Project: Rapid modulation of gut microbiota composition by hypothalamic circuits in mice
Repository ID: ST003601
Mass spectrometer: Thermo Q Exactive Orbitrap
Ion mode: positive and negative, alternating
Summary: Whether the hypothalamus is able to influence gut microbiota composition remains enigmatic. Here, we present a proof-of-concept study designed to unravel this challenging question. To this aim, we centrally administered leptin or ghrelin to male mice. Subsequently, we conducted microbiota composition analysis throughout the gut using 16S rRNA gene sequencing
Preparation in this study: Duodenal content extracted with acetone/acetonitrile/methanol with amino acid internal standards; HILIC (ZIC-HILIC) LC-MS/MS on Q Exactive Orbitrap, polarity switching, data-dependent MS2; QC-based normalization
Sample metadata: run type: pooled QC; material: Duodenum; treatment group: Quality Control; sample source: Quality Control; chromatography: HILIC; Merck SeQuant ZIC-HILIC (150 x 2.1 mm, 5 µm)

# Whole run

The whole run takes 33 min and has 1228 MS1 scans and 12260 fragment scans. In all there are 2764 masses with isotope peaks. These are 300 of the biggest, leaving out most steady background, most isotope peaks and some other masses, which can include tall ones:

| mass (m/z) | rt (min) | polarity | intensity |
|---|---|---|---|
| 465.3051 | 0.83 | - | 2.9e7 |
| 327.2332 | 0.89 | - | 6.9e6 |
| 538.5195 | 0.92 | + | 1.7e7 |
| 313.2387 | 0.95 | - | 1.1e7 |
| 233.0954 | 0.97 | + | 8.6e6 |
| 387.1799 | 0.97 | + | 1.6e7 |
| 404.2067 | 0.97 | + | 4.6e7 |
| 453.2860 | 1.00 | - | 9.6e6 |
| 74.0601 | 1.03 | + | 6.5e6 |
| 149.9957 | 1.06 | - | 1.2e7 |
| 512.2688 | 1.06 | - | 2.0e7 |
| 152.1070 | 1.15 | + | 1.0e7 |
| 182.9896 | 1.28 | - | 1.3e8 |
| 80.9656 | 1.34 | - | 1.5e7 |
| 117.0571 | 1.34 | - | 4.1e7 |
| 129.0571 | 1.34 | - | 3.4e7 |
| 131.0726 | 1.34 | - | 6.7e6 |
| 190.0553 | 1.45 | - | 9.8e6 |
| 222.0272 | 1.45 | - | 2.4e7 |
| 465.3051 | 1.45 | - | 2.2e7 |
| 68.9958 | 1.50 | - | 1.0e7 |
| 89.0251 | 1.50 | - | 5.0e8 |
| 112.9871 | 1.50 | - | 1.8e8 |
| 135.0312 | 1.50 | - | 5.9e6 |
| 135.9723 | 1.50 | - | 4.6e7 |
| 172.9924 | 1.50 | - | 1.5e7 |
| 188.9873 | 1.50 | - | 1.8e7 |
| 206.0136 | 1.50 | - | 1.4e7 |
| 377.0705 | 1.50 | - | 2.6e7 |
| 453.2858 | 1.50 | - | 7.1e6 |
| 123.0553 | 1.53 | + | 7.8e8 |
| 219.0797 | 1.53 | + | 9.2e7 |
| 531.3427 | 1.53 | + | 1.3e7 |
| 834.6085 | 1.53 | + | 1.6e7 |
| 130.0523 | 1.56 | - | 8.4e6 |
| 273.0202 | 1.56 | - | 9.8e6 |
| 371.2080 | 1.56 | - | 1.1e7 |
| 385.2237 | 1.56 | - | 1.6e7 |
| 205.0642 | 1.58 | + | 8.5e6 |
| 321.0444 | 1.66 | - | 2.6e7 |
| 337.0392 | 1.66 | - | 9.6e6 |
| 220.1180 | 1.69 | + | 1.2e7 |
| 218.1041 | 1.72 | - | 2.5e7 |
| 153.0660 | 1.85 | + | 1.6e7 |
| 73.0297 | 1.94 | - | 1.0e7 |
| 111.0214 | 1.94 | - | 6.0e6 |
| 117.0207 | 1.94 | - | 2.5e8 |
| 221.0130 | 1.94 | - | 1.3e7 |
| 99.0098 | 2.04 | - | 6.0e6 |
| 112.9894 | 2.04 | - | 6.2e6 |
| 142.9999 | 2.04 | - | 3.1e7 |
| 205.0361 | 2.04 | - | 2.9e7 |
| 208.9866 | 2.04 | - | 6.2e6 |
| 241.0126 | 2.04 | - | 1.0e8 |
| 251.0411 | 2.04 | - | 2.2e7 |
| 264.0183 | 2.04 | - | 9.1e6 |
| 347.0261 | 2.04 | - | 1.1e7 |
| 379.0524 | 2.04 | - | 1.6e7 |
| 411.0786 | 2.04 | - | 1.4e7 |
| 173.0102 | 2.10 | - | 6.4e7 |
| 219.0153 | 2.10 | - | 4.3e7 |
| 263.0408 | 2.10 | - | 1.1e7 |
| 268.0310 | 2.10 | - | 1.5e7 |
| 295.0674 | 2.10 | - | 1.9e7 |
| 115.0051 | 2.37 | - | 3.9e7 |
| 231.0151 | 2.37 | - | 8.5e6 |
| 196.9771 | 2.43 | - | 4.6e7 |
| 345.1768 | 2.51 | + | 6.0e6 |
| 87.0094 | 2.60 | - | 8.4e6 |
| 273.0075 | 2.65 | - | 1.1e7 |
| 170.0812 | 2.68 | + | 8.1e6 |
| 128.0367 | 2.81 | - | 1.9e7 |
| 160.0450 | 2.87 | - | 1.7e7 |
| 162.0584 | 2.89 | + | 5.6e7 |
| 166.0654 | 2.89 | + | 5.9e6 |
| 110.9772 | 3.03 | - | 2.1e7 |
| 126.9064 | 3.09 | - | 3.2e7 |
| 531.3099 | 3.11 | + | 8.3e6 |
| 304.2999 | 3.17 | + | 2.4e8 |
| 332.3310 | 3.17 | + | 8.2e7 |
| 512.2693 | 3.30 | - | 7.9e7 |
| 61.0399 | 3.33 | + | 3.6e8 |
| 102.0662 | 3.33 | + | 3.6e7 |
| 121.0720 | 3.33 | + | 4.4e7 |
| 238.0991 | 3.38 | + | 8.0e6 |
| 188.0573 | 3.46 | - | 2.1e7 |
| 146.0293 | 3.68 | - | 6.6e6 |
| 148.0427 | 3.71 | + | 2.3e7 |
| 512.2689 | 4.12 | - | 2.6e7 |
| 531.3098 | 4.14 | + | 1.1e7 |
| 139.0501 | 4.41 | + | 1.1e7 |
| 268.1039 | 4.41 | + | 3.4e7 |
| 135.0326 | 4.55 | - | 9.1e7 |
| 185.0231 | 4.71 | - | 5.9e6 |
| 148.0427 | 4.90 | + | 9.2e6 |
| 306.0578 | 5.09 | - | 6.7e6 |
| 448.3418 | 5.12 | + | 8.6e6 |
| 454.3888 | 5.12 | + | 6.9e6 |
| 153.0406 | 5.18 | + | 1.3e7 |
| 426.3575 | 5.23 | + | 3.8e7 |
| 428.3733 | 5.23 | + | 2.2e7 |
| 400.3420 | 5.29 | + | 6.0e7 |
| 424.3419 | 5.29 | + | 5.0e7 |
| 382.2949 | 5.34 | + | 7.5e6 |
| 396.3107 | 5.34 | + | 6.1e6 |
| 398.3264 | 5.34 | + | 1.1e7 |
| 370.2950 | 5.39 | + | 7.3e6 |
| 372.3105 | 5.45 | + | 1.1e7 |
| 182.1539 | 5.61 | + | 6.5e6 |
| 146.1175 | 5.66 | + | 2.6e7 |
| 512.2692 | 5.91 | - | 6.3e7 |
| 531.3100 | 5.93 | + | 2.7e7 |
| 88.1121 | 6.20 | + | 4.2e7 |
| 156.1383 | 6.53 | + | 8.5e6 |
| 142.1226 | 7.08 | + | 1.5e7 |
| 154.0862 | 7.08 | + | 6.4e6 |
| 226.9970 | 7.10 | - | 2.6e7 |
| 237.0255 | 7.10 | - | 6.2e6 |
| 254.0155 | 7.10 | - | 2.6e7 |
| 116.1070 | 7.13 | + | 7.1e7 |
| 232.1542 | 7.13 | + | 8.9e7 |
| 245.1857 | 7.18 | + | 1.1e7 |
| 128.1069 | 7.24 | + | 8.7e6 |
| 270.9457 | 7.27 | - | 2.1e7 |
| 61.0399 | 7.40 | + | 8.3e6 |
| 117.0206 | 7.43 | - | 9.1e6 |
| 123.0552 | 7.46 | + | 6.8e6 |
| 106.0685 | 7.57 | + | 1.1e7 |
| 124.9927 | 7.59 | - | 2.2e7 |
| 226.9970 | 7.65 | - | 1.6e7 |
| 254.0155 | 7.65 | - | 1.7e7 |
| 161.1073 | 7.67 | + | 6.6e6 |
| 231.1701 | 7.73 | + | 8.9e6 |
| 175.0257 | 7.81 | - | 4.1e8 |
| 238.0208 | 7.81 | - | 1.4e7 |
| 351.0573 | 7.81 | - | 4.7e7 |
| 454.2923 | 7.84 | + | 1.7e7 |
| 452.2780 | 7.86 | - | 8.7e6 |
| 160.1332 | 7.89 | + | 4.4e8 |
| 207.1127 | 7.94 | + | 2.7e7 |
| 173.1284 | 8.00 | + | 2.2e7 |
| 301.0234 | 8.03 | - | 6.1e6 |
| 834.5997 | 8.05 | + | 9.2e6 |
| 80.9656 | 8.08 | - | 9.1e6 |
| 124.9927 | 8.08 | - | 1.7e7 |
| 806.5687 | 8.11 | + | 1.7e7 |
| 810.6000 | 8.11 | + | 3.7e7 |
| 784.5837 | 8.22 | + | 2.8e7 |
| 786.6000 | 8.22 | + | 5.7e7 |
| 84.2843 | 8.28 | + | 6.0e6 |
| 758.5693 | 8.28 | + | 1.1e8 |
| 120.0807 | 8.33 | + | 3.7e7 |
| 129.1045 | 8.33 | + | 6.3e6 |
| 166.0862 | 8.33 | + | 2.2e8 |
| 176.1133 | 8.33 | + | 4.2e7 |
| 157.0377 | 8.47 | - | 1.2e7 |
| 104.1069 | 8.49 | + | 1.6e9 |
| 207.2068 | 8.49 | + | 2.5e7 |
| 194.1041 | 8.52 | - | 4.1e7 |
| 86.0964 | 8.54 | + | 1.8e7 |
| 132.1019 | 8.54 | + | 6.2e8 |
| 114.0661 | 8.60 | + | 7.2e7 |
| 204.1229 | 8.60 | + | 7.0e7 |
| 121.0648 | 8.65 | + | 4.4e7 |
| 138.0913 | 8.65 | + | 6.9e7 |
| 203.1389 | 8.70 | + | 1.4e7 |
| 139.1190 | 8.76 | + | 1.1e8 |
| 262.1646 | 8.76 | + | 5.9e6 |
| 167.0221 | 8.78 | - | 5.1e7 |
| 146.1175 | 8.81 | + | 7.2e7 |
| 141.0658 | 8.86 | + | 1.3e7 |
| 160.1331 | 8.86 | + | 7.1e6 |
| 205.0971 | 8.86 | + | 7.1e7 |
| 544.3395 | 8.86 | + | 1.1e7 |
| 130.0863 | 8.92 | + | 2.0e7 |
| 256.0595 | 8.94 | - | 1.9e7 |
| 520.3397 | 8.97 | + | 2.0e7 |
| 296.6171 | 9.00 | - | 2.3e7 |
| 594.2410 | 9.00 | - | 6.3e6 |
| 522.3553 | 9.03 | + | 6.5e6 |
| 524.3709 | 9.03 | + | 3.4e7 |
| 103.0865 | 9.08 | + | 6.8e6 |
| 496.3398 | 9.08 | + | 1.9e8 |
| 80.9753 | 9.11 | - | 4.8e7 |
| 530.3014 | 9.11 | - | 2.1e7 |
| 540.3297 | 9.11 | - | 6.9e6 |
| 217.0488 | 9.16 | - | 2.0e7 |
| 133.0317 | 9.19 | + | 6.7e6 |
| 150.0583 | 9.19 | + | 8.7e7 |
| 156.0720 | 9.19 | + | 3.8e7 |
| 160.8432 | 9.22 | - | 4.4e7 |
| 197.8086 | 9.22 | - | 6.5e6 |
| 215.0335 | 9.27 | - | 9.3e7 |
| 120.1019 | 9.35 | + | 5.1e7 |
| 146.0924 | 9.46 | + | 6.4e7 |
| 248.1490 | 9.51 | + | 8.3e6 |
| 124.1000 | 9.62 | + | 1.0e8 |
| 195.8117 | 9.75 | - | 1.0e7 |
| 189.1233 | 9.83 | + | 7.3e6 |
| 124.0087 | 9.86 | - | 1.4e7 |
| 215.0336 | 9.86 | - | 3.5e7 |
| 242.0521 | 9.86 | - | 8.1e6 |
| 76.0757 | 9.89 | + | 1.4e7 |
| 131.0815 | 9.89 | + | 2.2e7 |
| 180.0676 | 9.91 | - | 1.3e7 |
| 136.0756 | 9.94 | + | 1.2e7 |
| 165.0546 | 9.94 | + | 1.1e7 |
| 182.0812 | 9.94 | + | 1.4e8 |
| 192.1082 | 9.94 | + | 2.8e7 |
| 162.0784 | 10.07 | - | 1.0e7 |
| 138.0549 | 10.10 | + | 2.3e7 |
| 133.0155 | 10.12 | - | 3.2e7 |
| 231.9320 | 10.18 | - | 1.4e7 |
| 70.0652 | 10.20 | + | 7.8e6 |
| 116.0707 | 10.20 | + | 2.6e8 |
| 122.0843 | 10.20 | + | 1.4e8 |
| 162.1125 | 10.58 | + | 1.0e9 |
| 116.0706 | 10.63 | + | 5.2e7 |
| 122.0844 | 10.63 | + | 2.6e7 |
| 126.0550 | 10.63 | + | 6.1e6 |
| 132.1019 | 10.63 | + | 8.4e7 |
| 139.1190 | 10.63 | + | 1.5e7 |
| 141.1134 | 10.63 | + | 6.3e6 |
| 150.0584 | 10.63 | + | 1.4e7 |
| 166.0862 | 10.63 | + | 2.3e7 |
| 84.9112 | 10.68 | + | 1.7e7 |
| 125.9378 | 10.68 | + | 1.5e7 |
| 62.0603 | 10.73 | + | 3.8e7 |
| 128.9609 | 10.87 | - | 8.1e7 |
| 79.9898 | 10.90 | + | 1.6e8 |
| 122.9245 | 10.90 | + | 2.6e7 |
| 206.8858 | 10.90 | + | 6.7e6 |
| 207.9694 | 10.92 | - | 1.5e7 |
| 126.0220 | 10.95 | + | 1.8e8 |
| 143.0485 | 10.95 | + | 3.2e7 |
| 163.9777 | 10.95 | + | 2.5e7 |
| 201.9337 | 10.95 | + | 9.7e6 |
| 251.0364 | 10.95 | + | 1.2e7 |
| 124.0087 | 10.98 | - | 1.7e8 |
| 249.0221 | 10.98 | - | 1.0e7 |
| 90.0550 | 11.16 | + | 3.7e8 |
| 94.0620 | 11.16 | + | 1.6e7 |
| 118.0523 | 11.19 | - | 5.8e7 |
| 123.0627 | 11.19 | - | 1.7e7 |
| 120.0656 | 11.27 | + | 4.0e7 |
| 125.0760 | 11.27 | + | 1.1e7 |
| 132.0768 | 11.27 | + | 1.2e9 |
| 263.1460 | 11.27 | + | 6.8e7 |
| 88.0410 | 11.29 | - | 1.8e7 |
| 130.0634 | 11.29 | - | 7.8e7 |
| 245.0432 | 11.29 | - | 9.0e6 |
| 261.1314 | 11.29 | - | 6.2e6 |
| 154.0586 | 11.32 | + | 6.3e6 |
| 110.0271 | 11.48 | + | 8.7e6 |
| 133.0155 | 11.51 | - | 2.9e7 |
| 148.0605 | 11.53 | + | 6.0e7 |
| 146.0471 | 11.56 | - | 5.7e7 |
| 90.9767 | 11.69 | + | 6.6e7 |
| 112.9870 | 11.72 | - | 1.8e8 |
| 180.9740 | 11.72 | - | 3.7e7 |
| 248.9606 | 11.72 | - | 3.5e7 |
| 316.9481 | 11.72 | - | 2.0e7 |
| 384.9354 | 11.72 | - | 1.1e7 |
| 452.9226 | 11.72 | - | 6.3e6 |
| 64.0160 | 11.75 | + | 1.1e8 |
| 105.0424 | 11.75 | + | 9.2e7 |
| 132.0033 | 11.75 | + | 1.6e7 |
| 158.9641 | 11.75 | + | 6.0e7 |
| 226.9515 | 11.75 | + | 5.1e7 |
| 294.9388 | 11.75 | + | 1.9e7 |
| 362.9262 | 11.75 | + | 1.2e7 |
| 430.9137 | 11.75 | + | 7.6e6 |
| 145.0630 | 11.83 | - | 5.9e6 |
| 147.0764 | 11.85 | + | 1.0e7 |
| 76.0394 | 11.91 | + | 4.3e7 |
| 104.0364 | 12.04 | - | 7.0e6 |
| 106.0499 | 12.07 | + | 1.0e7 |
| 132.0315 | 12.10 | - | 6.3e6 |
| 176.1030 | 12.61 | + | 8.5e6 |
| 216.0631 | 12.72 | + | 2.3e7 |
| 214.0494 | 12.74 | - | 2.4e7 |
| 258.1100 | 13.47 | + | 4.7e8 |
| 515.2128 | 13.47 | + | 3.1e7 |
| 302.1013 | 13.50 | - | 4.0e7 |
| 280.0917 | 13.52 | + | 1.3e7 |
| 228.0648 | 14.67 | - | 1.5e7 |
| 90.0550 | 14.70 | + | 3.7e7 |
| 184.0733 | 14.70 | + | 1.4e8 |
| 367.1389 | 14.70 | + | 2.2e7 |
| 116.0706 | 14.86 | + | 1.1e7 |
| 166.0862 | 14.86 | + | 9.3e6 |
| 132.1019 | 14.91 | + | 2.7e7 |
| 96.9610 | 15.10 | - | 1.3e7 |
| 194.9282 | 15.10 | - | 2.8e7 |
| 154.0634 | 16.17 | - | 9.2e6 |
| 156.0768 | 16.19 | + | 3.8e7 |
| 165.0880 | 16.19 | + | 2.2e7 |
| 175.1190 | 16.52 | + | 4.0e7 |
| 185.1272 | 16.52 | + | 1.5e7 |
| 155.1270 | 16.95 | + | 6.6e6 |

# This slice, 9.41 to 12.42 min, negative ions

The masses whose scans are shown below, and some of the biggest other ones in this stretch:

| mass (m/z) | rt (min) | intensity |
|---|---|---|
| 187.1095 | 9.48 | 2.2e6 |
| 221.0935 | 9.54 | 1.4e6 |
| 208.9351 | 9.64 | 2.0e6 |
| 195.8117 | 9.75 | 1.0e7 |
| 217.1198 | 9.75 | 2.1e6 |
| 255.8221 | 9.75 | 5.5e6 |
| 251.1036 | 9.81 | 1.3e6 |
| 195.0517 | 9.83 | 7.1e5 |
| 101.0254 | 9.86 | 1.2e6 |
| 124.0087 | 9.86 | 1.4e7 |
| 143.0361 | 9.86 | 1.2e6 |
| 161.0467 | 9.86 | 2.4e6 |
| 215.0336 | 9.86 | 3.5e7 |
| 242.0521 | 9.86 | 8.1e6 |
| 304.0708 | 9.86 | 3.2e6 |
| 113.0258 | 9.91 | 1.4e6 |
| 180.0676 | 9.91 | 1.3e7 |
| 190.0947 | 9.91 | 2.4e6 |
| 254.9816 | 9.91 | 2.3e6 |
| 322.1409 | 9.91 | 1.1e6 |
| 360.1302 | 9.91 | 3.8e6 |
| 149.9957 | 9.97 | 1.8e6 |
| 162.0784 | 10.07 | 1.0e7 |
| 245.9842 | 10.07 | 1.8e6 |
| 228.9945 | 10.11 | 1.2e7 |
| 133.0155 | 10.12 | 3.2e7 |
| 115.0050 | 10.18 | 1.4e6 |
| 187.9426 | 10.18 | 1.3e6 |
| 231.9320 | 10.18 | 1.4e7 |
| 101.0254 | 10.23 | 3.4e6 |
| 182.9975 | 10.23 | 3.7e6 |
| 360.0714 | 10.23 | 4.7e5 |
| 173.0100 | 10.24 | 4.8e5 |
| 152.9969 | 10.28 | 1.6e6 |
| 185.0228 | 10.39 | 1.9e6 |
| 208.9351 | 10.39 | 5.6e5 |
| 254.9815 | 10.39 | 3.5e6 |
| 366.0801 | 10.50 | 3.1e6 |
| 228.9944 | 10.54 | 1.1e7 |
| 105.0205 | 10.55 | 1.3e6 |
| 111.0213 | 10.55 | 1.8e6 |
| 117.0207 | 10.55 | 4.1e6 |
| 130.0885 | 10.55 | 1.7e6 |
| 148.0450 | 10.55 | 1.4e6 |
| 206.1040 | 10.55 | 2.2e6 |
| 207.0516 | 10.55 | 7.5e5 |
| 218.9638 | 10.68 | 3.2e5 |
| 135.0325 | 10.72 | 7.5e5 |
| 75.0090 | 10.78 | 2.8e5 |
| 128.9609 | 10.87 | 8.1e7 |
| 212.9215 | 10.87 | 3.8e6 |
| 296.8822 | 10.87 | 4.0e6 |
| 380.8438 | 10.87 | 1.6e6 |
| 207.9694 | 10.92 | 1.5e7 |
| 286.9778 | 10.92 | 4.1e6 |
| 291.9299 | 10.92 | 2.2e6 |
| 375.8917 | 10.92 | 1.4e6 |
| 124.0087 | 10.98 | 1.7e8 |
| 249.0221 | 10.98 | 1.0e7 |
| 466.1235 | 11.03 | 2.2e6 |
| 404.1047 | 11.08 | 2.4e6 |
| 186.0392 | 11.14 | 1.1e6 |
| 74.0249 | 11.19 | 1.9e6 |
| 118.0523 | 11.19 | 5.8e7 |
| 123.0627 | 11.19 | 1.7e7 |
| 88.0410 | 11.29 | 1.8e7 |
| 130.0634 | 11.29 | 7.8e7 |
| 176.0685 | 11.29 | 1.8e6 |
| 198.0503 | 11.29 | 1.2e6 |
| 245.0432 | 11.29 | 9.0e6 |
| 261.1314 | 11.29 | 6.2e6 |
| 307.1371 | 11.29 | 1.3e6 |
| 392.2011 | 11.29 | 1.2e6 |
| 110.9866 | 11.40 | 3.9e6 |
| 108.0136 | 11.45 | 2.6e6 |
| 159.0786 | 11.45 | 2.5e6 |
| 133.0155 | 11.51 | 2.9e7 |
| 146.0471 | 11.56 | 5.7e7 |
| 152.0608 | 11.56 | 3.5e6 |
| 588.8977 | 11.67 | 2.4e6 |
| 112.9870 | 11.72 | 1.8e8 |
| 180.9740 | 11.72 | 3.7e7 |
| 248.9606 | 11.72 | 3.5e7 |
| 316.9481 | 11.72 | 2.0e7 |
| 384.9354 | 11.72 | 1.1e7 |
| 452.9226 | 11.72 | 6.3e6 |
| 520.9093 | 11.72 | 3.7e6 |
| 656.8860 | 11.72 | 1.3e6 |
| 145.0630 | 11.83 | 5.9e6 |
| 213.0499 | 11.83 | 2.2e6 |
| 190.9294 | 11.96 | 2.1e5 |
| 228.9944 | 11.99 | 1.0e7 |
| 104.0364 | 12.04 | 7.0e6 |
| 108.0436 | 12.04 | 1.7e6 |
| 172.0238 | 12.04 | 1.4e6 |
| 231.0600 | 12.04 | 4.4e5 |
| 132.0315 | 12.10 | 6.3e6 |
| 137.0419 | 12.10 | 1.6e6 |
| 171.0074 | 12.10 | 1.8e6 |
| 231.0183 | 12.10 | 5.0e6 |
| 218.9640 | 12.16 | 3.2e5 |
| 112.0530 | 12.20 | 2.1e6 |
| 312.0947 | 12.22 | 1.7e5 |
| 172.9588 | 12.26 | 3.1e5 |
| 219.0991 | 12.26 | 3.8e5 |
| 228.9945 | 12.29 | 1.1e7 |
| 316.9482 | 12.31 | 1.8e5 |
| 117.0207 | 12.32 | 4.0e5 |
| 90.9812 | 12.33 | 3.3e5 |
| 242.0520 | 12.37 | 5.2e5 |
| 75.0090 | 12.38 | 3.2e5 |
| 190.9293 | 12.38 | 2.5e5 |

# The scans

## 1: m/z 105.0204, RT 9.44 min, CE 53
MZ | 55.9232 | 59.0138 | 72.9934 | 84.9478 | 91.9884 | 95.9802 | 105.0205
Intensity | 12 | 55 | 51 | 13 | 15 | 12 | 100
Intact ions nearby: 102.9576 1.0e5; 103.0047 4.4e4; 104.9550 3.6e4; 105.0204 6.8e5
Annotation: Losses from the precursor: CH4O to 72.9934. By mass alone: 72.9934 C2HO3-, 59.0138 C2H3O2-.

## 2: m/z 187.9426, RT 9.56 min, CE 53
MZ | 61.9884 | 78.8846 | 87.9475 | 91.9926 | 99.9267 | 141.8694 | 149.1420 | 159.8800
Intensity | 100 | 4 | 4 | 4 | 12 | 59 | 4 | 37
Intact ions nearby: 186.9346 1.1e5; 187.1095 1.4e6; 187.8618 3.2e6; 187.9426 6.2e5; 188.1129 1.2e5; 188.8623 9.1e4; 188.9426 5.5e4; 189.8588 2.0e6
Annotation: Reads as inorganic or metal-containing ion. The spectrum may be mixed.

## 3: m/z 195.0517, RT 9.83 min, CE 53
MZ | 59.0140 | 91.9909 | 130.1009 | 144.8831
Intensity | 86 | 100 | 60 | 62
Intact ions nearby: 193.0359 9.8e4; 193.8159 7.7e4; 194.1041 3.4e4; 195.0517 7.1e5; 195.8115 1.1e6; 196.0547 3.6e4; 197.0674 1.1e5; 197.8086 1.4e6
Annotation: Best ion formula, uncertain: C6H11O7-. Another ion of the same compound would help confirm this.
Annotated peaks:
59.0140: C2H3O2-

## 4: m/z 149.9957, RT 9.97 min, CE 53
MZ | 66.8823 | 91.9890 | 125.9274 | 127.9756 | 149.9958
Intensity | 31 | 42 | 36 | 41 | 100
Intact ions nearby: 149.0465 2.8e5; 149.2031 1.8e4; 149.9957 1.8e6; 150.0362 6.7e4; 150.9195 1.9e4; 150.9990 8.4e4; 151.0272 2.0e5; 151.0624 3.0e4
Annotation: Reads as inorganic or metal-containing ion.

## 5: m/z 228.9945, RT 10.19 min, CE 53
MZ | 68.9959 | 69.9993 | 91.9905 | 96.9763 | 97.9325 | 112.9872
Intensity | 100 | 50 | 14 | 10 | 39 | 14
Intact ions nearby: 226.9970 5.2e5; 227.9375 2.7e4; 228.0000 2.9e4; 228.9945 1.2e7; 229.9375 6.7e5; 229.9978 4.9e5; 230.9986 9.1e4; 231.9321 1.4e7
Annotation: The ion is C4H3F6O4-. A better scan would help confirm this.

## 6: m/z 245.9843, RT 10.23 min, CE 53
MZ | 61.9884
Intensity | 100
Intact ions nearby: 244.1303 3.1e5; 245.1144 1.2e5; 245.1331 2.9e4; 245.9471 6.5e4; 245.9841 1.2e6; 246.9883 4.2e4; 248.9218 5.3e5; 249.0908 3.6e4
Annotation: Formula candidates: C4H9NO7PS-, score 0.18.

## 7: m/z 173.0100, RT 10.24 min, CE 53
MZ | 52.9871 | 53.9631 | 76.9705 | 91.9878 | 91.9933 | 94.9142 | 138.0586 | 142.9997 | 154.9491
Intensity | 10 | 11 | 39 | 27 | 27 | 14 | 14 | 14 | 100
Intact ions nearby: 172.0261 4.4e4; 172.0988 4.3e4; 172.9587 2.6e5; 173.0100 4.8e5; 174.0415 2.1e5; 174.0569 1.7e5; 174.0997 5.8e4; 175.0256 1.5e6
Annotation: Reads as inorganic or metal-containing ion.

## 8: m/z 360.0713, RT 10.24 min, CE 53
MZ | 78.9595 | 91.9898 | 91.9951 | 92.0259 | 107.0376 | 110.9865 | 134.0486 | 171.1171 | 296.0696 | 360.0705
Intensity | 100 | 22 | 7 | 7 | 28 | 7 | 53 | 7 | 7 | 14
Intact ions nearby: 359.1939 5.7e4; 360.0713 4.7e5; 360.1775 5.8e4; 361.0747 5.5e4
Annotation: [M-H]- of C11H16N5O7P; best candidate, uncertain: COP(=O)(O)OCC1OC(n2cnc3c(N)ncnc32)C(O)C1O. Class: Purine nucleotides.
Chance of each structure for C11H16N5O7P [M-H]-:
0.67 COP(=O)(O)OCC1OC(n2cnc3c(N)ncnc32)C(O)C1O
0.07 COP(=O)(O)OC1C(CO)OC(n2cnc3c(N)ncnc32)C1O
0.03 2'-O-methyladenosine 5'-monophosphate, COC1C(O)C(COP(=O)(O)O)OC1n1cnc2c(N)ncnc21
0.23 something else
Annotated peaks:
78.9595: O3P-
92.0259: C4H2N3-
360.0705: C11H15N5O7P- precursor

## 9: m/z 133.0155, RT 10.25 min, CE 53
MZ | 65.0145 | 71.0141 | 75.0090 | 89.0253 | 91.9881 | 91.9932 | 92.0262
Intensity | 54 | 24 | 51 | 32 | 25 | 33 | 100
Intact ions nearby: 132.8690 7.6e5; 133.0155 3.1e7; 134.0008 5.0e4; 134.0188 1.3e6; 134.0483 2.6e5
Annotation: Best ion formula, uncertain: C5HN4O-. Some main peaks are unassigned, so the spectrum may be mixed.

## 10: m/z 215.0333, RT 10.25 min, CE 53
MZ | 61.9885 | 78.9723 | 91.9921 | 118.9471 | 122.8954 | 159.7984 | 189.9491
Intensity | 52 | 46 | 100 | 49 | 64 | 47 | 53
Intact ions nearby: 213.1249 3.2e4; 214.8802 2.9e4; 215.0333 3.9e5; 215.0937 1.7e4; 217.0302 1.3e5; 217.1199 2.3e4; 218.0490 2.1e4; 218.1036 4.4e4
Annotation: Reads as inorganic or metal-containing ion.

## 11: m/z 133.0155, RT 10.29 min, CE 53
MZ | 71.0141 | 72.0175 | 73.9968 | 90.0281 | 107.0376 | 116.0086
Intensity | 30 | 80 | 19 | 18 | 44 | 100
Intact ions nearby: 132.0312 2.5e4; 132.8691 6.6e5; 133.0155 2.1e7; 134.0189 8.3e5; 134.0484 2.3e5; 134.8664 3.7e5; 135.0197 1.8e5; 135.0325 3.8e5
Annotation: Best ion formula, uncertain: C5HN4O-. A better scan would help confirm this. Some main peaks are unassigned, so the spectrum may be mixed.

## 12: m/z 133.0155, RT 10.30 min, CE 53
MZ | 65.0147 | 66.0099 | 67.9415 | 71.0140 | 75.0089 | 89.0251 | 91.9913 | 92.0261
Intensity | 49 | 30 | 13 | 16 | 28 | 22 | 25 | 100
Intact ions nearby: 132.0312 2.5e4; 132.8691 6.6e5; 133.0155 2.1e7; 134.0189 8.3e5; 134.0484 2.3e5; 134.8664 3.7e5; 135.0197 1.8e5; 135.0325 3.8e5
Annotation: Best ion formula, uncertain: C5HN4O-. Some main peaks are unassigned, so the spectrum may be mixed.

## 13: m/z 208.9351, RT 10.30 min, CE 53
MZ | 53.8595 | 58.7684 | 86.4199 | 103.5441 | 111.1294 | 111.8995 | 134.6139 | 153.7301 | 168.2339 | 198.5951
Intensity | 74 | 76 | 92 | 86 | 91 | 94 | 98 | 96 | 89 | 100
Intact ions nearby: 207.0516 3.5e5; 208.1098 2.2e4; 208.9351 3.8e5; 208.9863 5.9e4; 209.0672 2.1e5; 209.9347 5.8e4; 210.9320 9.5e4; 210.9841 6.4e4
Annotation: Reads as inorganic or metal-containing ion. A better scan would help confirm this.

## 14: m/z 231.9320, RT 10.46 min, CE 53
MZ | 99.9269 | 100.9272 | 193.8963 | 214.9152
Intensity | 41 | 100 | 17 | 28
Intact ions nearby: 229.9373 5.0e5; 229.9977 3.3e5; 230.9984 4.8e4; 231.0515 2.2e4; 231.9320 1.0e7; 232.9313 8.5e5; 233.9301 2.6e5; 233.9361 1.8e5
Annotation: Reads as inorganic or metal-containing ion.

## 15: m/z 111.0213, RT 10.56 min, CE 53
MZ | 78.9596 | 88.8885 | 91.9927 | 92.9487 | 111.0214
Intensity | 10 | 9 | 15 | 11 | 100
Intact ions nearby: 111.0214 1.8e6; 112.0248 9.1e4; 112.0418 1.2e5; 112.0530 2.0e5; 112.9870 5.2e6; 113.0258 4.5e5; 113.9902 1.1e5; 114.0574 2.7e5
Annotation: Reads as inorganic or metal-containing ion.

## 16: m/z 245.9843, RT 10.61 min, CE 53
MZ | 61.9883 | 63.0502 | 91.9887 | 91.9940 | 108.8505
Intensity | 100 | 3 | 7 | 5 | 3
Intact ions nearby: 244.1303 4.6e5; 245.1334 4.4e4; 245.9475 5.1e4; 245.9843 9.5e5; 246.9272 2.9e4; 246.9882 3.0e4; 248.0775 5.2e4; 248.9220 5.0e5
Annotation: Formula candidates: C4H9NO7PS-, score 0.56.

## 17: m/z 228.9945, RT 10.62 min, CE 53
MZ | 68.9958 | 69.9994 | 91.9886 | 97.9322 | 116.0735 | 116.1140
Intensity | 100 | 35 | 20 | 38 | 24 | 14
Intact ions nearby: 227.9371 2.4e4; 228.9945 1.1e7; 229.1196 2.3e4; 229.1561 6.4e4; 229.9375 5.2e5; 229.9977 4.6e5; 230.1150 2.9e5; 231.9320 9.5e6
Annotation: Best ion formula, uncertain: C4H3F6O4-. A better scan would help confirm this. Some main peaks are unassigned, so the spectrum may be mixed.

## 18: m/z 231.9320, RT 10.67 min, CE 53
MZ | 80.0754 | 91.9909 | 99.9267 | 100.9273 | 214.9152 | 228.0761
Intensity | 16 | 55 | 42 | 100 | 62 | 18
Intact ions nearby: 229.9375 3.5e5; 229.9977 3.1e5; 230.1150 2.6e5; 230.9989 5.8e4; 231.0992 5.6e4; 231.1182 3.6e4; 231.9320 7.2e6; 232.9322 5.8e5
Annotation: Reads as inorganic or metal-containing ion.

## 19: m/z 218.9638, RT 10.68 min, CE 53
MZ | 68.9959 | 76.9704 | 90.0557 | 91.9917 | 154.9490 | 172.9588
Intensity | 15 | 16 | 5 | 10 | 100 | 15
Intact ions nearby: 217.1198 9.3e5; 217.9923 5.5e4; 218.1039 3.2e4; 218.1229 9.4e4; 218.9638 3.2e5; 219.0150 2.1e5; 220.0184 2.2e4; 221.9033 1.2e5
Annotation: Reads as inorganic or metal-containing ion. A better scan would help confirm this.

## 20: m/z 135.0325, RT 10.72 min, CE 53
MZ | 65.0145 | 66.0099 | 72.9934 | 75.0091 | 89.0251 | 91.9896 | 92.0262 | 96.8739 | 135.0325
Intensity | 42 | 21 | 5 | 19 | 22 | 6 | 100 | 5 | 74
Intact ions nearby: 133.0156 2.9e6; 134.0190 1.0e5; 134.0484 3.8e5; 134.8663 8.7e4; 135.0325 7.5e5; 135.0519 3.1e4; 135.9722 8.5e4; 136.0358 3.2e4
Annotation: Losses from the precursor: HNCO to 92.0262.

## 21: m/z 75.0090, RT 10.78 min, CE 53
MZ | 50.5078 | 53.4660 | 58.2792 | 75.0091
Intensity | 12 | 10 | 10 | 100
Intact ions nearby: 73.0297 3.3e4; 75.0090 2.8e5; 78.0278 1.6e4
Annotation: Best ion formula, uncertain: C2H3O3-. A better scan would help confirm this.

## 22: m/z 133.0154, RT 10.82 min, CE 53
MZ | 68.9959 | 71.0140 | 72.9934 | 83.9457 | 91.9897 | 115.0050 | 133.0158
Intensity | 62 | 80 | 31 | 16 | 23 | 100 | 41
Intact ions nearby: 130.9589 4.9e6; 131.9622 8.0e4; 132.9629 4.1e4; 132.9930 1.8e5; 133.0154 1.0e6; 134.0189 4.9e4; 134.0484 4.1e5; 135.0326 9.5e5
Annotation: Best ion formula, uncertain: C5HN4O-. A better scan would help confirm this.

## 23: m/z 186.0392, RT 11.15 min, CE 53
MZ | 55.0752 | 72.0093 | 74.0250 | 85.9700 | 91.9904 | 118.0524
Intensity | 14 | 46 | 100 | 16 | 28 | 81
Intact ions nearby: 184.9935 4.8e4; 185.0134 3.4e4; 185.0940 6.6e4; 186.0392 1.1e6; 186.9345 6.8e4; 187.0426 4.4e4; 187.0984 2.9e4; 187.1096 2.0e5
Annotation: By mass alone: 74.0250 C2H4NO2-, 72.0093 C2H2NO2-.

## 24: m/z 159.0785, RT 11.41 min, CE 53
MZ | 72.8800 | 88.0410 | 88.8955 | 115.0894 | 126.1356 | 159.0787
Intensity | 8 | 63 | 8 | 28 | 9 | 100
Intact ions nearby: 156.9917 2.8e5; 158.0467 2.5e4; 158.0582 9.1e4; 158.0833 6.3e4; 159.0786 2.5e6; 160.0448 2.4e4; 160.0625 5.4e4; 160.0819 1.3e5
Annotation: Losses from the precursor: CO2 to 115.0894. By mass alone: 88.0410 C3H6NO2-.

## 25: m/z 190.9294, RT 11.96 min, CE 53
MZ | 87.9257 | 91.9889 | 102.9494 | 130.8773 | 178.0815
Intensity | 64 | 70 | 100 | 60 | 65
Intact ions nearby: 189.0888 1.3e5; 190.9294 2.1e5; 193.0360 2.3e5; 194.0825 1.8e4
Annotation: Reads as inorganic or metal-containing ion.

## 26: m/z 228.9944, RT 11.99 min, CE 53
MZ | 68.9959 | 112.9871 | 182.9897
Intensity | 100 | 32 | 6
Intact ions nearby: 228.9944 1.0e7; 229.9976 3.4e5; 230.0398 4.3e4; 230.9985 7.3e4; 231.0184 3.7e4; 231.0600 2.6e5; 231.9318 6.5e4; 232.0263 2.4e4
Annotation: Best ion formula, uncertain: C4H3F6O4-.
Annotated peaks:
68.9959: CF3-
182.9897: C3HF6O2- loss of CH2O2

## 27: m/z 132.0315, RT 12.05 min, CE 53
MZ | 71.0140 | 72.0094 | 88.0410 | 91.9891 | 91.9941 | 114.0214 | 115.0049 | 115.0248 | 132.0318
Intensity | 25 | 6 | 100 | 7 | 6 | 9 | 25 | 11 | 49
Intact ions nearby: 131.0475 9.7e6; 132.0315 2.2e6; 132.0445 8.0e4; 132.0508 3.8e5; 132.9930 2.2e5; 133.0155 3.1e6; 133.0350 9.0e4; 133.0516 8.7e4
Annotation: Losses from the precursor: NH3 to 115.0049, CO2 to 88.0410. By mass alone: 72.0094 C2H2NO2-, 71.0140 C3H3O2-.

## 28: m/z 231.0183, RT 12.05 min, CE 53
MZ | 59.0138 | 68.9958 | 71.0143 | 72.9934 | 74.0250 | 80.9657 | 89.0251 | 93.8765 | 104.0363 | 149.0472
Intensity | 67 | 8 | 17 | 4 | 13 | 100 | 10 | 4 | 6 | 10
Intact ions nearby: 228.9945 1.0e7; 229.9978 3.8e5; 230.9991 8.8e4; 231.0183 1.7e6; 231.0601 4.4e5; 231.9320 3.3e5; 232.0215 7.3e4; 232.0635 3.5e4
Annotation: Formula candidates: C5H11O8S-, score 0.76. Top candidate: [M-H]- of C5H12O8S. Under C5H11O8S-: peaks explained: 89.0251 C3H5O3-, 80.9657 HO3S-, 72.9934 C2HO3-, 71.0143 C3H3O2-, 59.0138 C2H3O2-.

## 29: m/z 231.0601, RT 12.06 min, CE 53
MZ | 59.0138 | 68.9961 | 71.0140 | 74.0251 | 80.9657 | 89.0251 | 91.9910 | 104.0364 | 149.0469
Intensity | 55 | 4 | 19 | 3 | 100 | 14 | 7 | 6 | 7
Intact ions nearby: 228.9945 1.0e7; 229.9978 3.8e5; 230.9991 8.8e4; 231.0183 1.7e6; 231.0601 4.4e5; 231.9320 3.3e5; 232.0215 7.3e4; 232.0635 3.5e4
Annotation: By mass alone: 149.0469 C6H5N4O-, 71.0140 C3H3O2-, 59.0138 C2H3O2-. The spectrum may be mixed.

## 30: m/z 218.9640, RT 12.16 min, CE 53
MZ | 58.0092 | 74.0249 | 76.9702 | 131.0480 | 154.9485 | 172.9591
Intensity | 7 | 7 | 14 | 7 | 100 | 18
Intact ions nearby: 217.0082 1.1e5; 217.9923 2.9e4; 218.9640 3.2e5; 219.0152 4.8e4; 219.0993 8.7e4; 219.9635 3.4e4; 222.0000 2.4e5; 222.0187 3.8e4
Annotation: Best ion formula, uncertain: C3H7O7S2-.
Annotated peaks:
76.9702: CHO2S-
154.9485: C2H3O4S2- loss of CH2O2 + H2O
172.9591: C2H5O5S2- loss of CH2O2

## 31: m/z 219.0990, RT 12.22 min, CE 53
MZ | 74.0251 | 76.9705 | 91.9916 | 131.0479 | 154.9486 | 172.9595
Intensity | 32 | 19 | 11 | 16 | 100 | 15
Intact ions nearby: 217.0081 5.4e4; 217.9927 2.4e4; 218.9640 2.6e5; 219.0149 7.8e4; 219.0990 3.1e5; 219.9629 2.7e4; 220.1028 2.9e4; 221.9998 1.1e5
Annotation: Best ion formula, uncertain: C8H15N2O5-. A better scan would help confirm this. Some main peaks are unassigned, so the spectrum may be mixed. The spectrum may be mixed.

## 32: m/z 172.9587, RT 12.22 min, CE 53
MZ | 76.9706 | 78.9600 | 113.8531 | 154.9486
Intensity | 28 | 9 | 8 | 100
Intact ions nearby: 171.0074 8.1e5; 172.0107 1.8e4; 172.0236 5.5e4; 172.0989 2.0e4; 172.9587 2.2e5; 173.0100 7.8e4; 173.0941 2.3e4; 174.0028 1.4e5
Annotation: Best ion formula, uncertain: C2H5O5S2-.
Annotated peaks:
76.9706: CHO2S- loss of CH4O3S
154.9486: C2H3O4S2- loss of H2O

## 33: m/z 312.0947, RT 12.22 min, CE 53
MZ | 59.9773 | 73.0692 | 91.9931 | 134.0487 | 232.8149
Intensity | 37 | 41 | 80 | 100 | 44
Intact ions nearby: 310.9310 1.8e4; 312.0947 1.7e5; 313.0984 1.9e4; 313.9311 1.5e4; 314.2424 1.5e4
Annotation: [M+HCOO]- of C10H13N5O4; a weak lead is Adenosine, Nc1ncnc2c1ncn2C1OC(CO)C(O)C1O or something close to it. Some main peaks are unassigned, so the spectrum may be mixed.

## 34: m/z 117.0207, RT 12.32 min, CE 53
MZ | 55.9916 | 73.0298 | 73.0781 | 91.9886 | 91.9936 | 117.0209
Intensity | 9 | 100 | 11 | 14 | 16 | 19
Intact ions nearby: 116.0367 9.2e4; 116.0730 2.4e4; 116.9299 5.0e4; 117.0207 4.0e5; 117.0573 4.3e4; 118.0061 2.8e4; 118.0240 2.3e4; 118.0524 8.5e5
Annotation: The ion is C5HN4-. Another ion of the same compound would help confirm this.

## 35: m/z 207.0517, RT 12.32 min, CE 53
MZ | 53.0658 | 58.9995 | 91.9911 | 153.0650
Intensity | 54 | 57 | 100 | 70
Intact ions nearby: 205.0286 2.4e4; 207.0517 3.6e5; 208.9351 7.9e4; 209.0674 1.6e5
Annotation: Best ion formula, uncertain: C7H11O7-. A better scan would help confirm this. Some main peaks are unassigned, so the spectrum may be mixed.

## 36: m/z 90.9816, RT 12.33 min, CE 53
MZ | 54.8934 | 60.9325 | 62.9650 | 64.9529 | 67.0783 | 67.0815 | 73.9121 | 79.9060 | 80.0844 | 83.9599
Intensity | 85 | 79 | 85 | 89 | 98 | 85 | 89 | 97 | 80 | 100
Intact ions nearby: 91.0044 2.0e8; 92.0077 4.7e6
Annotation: Reads as inorganic or metal-containing ion. The spectrum may be mixed.

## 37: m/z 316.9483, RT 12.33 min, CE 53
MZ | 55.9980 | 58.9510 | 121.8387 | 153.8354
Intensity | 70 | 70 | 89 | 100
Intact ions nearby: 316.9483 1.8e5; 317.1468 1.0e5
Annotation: Reads as inorganic or metal-containing ion.

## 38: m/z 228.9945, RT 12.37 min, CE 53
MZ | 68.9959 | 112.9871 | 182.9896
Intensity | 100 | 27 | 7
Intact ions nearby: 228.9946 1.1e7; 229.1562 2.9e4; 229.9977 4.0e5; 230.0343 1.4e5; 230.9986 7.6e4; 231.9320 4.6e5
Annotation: Best ion formula, uncertain: C4H3F6O4-.
Annotated peaks:
68.9959: CF3-
182.9896: C3HF6O2- loss of CH2O2

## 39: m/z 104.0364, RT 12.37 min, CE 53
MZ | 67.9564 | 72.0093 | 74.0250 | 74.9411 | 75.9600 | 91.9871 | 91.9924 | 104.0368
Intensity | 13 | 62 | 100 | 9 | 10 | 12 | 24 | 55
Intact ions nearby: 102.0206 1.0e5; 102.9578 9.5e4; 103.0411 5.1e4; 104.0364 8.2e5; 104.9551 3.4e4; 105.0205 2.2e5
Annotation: Losses from the precursor: CH2O to 74.0250, CH4O to 72.0093. By mass alone: 74.0250 C2H4NO2-, 72.0093 C2H2NO2-.

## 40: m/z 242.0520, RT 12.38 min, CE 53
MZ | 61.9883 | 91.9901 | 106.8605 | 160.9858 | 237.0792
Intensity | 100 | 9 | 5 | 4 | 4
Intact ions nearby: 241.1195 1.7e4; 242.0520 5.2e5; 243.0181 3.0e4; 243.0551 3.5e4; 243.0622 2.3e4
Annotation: Formula candidates: C6H12NO9-, score 0.46. Losses from the precursor: C6H12O6 to 61.9883.

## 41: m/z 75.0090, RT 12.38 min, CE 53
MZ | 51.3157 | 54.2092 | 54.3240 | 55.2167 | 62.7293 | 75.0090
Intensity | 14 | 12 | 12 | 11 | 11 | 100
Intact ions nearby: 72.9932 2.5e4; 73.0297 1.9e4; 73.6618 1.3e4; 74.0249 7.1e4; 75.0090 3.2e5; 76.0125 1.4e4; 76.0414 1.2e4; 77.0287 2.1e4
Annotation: Best ion formula, uncertain: C2H3O3-. Possibly formed in the source.

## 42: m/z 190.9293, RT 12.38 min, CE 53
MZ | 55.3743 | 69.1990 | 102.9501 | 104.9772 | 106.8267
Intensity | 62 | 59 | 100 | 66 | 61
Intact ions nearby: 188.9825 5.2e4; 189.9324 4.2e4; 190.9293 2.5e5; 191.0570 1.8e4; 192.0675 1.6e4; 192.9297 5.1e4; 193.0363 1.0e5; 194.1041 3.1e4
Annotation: Reads as inorganic or metal-containing ion. A better scan would help confirm this.

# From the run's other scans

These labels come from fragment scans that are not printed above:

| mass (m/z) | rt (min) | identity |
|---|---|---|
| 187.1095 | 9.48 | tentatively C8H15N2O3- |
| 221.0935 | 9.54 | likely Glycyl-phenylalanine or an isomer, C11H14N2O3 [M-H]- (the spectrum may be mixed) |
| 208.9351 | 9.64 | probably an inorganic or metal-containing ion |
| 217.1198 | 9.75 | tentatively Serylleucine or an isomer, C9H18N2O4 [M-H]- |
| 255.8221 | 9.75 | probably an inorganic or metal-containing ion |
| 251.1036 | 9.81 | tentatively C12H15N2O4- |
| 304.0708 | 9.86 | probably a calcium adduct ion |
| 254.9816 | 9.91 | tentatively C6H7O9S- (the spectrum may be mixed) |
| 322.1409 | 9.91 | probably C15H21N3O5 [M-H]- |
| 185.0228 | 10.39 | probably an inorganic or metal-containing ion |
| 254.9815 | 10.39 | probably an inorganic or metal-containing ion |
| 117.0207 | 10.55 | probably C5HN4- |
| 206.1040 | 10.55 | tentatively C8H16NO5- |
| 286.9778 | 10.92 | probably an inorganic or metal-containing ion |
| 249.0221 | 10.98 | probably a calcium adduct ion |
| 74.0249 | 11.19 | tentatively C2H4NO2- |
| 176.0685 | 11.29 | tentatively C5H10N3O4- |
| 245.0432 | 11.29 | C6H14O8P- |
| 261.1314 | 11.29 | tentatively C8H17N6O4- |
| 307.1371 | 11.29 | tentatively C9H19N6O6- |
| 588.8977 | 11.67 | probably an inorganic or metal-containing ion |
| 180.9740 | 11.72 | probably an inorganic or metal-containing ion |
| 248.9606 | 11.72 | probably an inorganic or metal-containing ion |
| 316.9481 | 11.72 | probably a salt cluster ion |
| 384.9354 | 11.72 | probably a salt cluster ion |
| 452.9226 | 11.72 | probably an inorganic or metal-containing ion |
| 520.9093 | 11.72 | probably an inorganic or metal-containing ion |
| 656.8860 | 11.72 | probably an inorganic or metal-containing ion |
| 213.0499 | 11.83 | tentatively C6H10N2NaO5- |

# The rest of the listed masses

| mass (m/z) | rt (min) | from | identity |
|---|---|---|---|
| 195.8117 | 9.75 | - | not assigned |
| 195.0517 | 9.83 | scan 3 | tentatively C6H11O7- |
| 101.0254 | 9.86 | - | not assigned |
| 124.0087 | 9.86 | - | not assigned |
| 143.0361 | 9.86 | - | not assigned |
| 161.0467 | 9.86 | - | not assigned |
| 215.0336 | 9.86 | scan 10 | probably an inorganic or metal-containing ion |
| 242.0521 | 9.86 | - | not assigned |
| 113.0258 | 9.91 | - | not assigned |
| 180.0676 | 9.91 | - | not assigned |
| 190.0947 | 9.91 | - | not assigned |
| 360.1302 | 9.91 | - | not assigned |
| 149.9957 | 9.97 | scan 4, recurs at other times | probably an inorganic or metal-containing ion (perhaps background, or a peak's tail) |
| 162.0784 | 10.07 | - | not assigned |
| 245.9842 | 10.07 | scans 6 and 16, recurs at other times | not assigned (perhaps background, or a peak's tail) |
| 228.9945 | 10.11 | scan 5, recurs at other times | probably C4H3F6O4- (perhaps background, or a peak's tail) |
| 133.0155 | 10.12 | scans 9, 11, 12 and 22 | tentatively C5HN4O- (the spectrum may be mixed) |
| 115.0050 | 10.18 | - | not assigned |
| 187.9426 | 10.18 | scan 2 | probably an inorganic or metal-containing ion |
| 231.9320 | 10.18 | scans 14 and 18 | probably an inorganic or metal-containing ion |
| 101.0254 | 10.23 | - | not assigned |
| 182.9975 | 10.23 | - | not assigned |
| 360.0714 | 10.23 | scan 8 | tentatively COP(=O)(O)OCC1OC(n2cnc3c(N)ncnc32)C(O)C1O, C11H16N5O7P [M-H]- |
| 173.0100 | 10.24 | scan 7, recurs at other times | probably an inorganic or metal-containing ion (perhaps background, or a peak's tail) |
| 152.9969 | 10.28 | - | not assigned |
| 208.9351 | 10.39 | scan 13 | probably an inorganic or metal-containing ion |
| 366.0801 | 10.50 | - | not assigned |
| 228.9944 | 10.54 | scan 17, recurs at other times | tentatively C4H3F6O4- (the spectrum may be mixed) (perhaps background, or a peak's tail) |
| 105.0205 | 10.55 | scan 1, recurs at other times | not assigned (perhaps background, or a peak's tail) |
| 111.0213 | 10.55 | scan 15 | probably an inorganic or metal-containing ion |
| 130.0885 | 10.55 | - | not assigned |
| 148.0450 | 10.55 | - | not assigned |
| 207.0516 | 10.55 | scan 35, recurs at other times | tentatively C7H11O7- (the spectrum may be mixed) (perhaps background, or a peak's tail) |
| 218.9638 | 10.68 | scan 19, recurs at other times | probably an inorganic or metal-containing ion (perhaps background, or a peak's tail) |
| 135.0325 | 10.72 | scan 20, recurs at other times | not assigned (perhaps background, or a peak's tail) |
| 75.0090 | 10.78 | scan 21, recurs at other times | tentatively C2H3O3- (perhaps background, or a peak's tail) |
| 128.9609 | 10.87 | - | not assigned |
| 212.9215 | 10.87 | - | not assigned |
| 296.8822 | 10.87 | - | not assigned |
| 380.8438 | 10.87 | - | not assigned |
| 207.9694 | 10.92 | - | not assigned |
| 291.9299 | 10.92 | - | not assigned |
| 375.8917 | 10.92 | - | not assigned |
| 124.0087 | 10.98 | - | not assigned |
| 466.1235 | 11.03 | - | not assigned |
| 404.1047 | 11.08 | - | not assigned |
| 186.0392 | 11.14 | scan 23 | not assigned |
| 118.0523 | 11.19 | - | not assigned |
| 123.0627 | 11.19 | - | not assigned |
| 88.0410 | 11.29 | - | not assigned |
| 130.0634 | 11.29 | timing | probably [M-H]- of the molecule that gives 176.0685 (tentatively C4H9N3O2) |
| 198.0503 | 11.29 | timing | probably [M-H+HCOONa]- of the molecule that gives 176.0685 (tentatively C4H9N3O2) |
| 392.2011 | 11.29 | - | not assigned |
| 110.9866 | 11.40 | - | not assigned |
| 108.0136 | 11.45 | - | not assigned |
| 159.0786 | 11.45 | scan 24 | not assigned |
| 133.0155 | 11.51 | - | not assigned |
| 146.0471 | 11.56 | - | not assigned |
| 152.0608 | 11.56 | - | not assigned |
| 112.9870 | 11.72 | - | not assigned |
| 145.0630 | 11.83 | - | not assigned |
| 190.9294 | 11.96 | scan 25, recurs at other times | probably an inorganic or metal-containing ion (perhaps background, or a peak's tail) |
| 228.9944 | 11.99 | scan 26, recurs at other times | tentatively C4H3F6O4- (perhaps background, or a peak's tail) |
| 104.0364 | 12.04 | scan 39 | not assigned |
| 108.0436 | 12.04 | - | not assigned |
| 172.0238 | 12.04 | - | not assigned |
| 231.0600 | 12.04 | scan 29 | not assigned |
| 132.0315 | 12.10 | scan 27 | not assigned |
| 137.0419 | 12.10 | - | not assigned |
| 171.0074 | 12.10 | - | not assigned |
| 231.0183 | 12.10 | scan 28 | not assigned |
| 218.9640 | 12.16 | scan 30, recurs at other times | tentatively C3H7O7S2- (perhaps background, or a peak's tail) |
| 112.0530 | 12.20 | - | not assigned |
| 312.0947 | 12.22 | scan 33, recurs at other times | tentatively Adenosine or an isomer, C10H13N5O4 [M+HCOO]- (the spectrum may be mixed) (perhaps background, or a peak's tail) |
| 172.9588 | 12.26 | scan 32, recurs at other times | tentatively C2H5O5S2- (perhaps background, or a peak's tail) |
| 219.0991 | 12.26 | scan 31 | tentatively C8H15N2O5- (the spectrum may be mixed) |
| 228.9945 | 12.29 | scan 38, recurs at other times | tentatively C4H3F6O4- (perhaps background, or a peak's tail) |
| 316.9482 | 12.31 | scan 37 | probably an inorganic or metal-containing ion |
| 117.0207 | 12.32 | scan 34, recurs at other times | probably C5HN4- (perhaps background, or a peak's tail) |
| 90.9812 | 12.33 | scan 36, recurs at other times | probably an inorganic or metal-containing ion (perhaps background, or a peak's tail) |
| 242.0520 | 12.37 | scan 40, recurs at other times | not assigned (perhaps background, or a peak's tail) |
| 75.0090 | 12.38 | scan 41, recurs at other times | tentatively C2H3O3- (perhaps background, or a peak's tail) |
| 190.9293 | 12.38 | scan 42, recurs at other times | probably an inorganic or metal-containing ion (perhaps background, or a peak's tail) |

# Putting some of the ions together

- At 11.29 min, 3 masses probably come from one molecule, C4H9N3O2: 176.0685 [M+HCOO]-, 130.0634 [M-H]- and 198.0503 [M-H+HCOONa]-.